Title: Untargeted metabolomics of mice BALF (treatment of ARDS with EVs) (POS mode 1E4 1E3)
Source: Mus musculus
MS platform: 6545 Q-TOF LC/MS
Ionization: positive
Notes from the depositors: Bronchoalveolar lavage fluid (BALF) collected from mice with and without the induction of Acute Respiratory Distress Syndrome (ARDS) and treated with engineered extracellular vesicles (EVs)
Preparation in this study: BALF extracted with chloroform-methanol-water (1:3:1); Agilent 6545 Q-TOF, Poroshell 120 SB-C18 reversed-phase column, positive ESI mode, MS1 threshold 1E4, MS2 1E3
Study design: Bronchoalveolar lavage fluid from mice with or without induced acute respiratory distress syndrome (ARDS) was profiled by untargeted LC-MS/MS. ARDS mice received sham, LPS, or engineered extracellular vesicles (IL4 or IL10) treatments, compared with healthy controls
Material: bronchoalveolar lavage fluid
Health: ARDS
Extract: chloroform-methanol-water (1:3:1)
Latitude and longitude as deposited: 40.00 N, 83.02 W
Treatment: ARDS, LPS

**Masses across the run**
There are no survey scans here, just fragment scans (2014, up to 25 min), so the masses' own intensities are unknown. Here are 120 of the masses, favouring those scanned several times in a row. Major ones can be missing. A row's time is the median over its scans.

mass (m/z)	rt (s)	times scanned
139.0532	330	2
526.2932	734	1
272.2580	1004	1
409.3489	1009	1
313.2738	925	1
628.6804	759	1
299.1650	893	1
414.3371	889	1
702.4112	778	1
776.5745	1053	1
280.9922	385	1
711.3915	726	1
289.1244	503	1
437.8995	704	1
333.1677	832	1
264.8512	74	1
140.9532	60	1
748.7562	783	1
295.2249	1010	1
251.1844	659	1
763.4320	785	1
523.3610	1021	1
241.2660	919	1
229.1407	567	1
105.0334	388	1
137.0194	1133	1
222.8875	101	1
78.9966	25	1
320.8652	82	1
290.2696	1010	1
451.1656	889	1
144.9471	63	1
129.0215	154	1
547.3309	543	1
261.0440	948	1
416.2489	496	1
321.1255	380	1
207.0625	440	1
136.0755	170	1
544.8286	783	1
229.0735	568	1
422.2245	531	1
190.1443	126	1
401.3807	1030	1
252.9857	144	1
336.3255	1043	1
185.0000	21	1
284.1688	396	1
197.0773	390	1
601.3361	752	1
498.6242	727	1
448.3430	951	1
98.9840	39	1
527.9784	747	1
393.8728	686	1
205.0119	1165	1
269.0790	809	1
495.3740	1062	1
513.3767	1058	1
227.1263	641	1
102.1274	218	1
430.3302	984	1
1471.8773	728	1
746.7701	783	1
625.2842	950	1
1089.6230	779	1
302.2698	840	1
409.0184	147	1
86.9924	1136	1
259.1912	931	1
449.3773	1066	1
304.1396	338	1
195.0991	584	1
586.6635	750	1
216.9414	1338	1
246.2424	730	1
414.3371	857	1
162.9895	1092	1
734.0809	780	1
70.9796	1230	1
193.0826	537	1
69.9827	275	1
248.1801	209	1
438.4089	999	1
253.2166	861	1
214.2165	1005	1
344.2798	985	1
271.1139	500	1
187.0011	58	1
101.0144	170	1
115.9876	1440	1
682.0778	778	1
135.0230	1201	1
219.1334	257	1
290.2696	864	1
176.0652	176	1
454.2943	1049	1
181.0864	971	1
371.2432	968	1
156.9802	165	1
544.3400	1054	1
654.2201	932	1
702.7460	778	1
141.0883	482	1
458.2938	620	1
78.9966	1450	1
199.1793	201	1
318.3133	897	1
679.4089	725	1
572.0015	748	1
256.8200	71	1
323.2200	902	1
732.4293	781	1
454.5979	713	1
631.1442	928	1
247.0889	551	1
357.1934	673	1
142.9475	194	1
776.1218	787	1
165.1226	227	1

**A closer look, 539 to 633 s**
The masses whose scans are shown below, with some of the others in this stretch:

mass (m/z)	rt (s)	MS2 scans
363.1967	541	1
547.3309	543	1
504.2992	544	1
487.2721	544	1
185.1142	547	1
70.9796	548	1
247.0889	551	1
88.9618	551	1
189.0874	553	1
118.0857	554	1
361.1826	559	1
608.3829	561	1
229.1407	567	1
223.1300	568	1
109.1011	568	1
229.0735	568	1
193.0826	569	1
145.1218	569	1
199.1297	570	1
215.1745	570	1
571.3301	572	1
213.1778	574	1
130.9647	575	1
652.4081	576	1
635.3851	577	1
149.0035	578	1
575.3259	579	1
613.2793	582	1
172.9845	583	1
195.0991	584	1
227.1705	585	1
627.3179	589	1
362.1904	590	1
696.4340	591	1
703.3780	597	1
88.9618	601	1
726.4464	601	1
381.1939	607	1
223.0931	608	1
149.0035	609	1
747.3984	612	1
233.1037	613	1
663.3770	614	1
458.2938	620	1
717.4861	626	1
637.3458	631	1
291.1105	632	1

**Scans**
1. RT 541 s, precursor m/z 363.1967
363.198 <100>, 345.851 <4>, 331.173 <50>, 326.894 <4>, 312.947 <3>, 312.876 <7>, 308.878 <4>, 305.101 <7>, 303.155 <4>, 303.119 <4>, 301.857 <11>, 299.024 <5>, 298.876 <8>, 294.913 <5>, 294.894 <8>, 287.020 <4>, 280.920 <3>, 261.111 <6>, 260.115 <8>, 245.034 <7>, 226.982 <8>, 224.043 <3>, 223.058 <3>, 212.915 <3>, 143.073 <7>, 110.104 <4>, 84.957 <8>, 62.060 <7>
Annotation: Losses from the precursor: CH4O to 331.173.

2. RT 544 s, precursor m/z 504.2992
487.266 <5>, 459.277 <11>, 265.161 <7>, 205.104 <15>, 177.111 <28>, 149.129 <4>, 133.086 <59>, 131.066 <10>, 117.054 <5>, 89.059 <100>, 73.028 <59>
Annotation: Ion C21H46NO12+, likely [M+NH4]+ of C21H42O12; structure open. Class: Carboxylic acids and derivatives.
Annotated peaks:
459.277 = C20H43O11+ (loss of CH3NO)
205.104 = C9H17O5+
177.111 = C8H17O4+
133.086 = C6H13O3+
117.054 = C5H9O3+
89.059 = C4H9O2+
73.028 = C3H5O2+

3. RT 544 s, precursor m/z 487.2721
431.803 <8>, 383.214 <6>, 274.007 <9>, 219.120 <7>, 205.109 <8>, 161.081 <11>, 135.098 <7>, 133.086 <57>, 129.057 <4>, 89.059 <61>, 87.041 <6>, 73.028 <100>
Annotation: Appears at about the same time as scan 2, and together they fit one molecule, C21H42O12, as [M+NH4]+ there and [M+H]+ here. The ion is then C21H43O12+.
Annotated peaks:
219.120 = C10H19O5+
161.081 = C7H13O4+
133.086 = C6H13O3+
89.059 = C4H9O2+
73.028 = C3H5O2+

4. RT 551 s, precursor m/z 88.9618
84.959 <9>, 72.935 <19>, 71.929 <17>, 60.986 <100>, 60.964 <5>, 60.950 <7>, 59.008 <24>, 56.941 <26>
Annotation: Reads as inorganic or metal-containing ion.

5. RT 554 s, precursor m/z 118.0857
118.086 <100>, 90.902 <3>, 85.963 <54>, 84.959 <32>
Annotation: Reads as inorganic or metal-containing ion.

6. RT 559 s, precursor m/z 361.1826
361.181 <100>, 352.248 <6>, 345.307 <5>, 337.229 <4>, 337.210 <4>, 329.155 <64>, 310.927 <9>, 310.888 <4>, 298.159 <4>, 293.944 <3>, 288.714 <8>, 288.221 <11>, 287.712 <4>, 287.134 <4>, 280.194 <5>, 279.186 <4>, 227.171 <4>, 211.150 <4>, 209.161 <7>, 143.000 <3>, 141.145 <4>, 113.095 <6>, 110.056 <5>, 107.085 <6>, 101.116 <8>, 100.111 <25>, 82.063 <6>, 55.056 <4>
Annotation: Losses from the precursor: CH4O to 329.155.

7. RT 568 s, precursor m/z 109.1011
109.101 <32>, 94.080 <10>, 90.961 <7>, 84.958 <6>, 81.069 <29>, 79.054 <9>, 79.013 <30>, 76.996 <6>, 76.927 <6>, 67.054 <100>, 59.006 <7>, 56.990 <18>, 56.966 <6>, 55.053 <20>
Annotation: Ion formula C8H13+; adduct and structure open.
Annotated peaks:
109.101 = C8H13+ (precursor)
81.069 = C6H9+ (loss of C2H4)
79.054 = C6H7+ (loss of C2H6)
67.054 = C5H7+ (loss of C3H6)
55.053 = C4H7+ (loss of C4H6)

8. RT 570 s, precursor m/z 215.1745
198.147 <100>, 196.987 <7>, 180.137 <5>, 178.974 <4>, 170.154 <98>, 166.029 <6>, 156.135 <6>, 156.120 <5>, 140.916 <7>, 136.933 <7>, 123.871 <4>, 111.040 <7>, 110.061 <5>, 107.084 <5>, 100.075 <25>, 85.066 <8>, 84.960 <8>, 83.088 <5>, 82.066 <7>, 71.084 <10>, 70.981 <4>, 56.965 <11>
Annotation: Ion C11H23N2O2+, likely [M+H]+ of C11H22N2O2; structure open. Class: Fatty Acyls.
Ranked candidates for C11H22N2O2 [M+H]+:
N'-pentylhexanediamide, CCCCCNC(=O)CCCCC(N)=O 0.38
CCC(C)CNC(=O)CCCCC(N)=O (in silico) 0.07
N'-(3-methylbutyl)hexanediamide, CC(C)CCNC(=O)CCCCC(N)=O 0.04
something else 0.51
Annotated peaks:
198.147 = C11H20NO2+ (loss of NH3)
180.137 = C11H18NO+ (loss of H2O + NH3)
170.154 = C10H20NO+ (loss of CH3NO)
110.061 = C6H8NO+
107.084 = C8H11+
100.075 = C5H10NO+
85.066 = C5H9O+
82.066 = C5H8N+
71.084 = C5H11+

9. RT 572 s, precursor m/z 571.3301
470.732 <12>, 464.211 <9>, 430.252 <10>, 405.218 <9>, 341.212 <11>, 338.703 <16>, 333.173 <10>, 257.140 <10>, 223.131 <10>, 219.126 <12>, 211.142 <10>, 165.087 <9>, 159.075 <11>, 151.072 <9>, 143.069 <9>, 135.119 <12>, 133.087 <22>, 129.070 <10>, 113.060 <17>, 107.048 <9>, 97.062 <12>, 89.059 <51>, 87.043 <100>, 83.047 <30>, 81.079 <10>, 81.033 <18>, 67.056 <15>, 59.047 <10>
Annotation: Unknown.

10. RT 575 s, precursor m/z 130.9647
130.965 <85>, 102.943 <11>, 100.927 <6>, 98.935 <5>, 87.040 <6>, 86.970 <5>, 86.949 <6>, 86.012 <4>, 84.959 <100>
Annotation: Reads as inorganic or metal-containing ion. This scan alone may not settle the call.

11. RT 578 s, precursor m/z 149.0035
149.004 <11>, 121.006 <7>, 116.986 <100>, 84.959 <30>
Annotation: Reads as inorganic or metal-containing ion.

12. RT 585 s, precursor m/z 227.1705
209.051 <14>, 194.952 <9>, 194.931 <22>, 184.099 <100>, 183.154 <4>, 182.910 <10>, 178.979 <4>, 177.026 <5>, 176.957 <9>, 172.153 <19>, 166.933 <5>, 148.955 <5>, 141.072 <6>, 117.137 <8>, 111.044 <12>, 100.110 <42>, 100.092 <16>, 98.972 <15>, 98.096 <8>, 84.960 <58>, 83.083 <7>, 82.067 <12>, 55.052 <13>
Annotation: No confident match or formula.

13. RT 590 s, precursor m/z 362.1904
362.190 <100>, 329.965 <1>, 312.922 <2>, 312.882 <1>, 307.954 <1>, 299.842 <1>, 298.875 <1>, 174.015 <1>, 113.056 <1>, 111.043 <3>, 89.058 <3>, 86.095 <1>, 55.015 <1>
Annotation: No annotation.

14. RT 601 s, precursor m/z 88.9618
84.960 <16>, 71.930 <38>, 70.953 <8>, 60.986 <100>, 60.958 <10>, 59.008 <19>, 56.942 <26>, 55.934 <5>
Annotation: Reads as inorganic or metal-containing ion.

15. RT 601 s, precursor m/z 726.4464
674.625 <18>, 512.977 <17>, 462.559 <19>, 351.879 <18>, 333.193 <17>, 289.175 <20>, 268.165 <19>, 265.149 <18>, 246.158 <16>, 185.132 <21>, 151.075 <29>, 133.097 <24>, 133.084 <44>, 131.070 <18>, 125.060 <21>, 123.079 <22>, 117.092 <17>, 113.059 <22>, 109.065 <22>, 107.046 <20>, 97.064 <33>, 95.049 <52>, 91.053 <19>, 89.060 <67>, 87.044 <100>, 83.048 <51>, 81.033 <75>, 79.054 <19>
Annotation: Unassigned.

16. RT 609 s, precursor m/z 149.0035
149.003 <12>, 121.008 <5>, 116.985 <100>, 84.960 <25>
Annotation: Reads as inorganic or metal-containing ion.

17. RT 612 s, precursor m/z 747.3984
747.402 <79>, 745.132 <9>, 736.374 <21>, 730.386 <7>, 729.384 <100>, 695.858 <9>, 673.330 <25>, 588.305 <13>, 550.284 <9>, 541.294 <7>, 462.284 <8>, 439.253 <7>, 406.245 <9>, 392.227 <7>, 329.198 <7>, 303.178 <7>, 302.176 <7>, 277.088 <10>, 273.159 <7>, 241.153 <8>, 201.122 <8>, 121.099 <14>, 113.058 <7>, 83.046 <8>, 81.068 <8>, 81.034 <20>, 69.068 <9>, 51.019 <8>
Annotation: Losses from the precursor: H2O to 729.384.

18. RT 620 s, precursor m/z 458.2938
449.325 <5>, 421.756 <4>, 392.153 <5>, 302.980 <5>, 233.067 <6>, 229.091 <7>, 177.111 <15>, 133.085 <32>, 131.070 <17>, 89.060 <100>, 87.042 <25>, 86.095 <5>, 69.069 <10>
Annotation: Ion C20H44NO10+, likely [M+NH4]+ of C20H40O10; structure open. Class: Organooxygen compounds.
Ranked candidates:
1,4,7,10,13,16,19,22,25,28-decaoxacyclotriacontane, C1COCCOCCOCCOCCOCCOCCOCCOCCOCCO1 as [M+NH4]+ 0.15
NCCOCCOCCOCCOCCOCCOCCOCCOCCOCCO as [M+H]+ 0.11
C=COCCOCCOCCOCCOCCOCCOCCOCCOCCO as [M+NH4]+ (in silico) 0.08
something else 0.66
Annotated peaks:
233.067 = C9H13O7+
229.091 = C7H17O8+
177.111 = C8H17O4+
133.085 = C6H13O3+
131.070 = C6H11O3+
89.060 = C4H9O2+
87.042 = C4H7O2+
69.069 = C5H9+

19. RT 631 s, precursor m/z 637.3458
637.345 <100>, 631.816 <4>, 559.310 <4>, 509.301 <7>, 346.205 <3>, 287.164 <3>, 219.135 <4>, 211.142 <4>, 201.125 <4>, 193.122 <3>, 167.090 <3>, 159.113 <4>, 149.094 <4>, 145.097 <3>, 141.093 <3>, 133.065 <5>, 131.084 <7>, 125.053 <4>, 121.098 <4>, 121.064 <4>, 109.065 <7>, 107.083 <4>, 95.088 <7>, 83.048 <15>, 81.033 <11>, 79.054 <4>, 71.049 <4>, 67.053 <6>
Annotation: No annotation.

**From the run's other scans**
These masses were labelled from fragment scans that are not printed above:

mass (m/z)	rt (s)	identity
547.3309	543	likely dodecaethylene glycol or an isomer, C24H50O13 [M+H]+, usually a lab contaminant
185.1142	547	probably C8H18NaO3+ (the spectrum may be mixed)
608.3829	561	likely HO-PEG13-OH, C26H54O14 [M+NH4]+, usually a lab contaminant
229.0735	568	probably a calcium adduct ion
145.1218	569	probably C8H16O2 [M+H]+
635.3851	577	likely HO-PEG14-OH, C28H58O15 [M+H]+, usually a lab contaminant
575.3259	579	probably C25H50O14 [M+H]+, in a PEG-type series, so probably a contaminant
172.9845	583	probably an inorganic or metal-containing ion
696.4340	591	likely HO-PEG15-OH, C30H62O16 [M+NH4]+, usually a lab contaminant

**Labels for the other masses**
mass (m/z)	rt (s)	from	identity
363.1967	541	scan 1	unknown
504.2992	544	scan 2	probably C21H42O12 [M+NH4]+
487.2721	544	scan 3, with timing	probably [M+H]+ of the molecule that gives 504.2992 (C21H42O12)
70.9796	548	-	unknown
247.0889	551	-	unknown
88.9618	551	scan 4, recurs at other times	probably an inorganic or metal-containing ion (perhaps background, or a peak's tail)
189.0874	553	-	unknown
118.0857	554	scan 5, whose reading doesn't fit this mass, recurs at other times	unknown (perhaps background, or a peak's tail)
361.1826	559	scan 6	unknown
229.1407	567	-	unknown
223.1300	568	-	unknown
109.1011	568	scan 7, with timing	probably [M+H-2H2O]+ of the molecule that gives 145.1218 (C8H16O2)
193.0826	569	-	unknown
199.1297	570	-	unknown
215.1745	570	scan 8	probably C11H22N2O2 [M+H]+
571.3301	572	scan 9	unknown
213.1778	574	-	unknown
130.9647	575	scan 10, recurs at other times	probably an inorganic or metal-containing ion (perhaps background, or a peak's tail)
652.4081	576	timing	probably [M+NH4]+ of the molecule that gives 635.3851 (likely HO-PEG14-OH), usually a lab contaminant
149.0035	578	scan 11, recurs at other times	probably an inorganic or metal-containing ion (perhaps background, or a peak's tail)
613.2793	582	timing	probably [M+K]+ of the molecule that gives 575.3259 (C25H50O14), in a PEG-type series, so probably a contaminant
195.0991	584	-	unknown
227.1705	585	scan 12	unknown
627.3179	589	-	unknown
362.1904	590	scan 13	unknown
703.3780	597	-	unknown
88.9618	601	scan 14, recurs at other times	probably an inorganic or metal-containing ion (perhaps background, or a peak's tail)
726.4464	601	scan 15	unknown
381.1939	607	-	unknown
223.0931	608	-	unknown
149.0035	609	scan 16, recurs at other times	probably an inorganic or metal-containing ion (perhaps background, or a peak's tail)
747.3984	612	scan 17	unknown
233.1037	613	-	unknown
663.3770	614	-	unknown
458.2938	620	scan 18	probably C20H40O10 [M+NH4]+
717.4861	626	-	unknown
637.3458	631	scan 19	unknown
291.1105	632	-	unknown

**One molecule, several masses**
- At 544 s, 2 masses probably come from one molecule, C21H42O12: 504.2992 [M+NH4]+ and 487.2721 [M+H]+.
- At 569 s, 2 masses probably come from one molecule, C8H16O2: 145.1218 [M+H]+ and 109.1011 [M+H-2H2O]+.
- At 577 s, 2 masses probably come from one molecule, likely HO-PEG14-OH (C28H58O15), usually a lab contaminant: 635.3851 [M+H]+ and 652.4081 [M+NH4]+.
- At 579 s, 2 masses probably come from one molecule, C25H50O14, in a PEG-type series, so probably a contaminant: 575.3259 [M+H]+ and 613.2793 [M+K]+.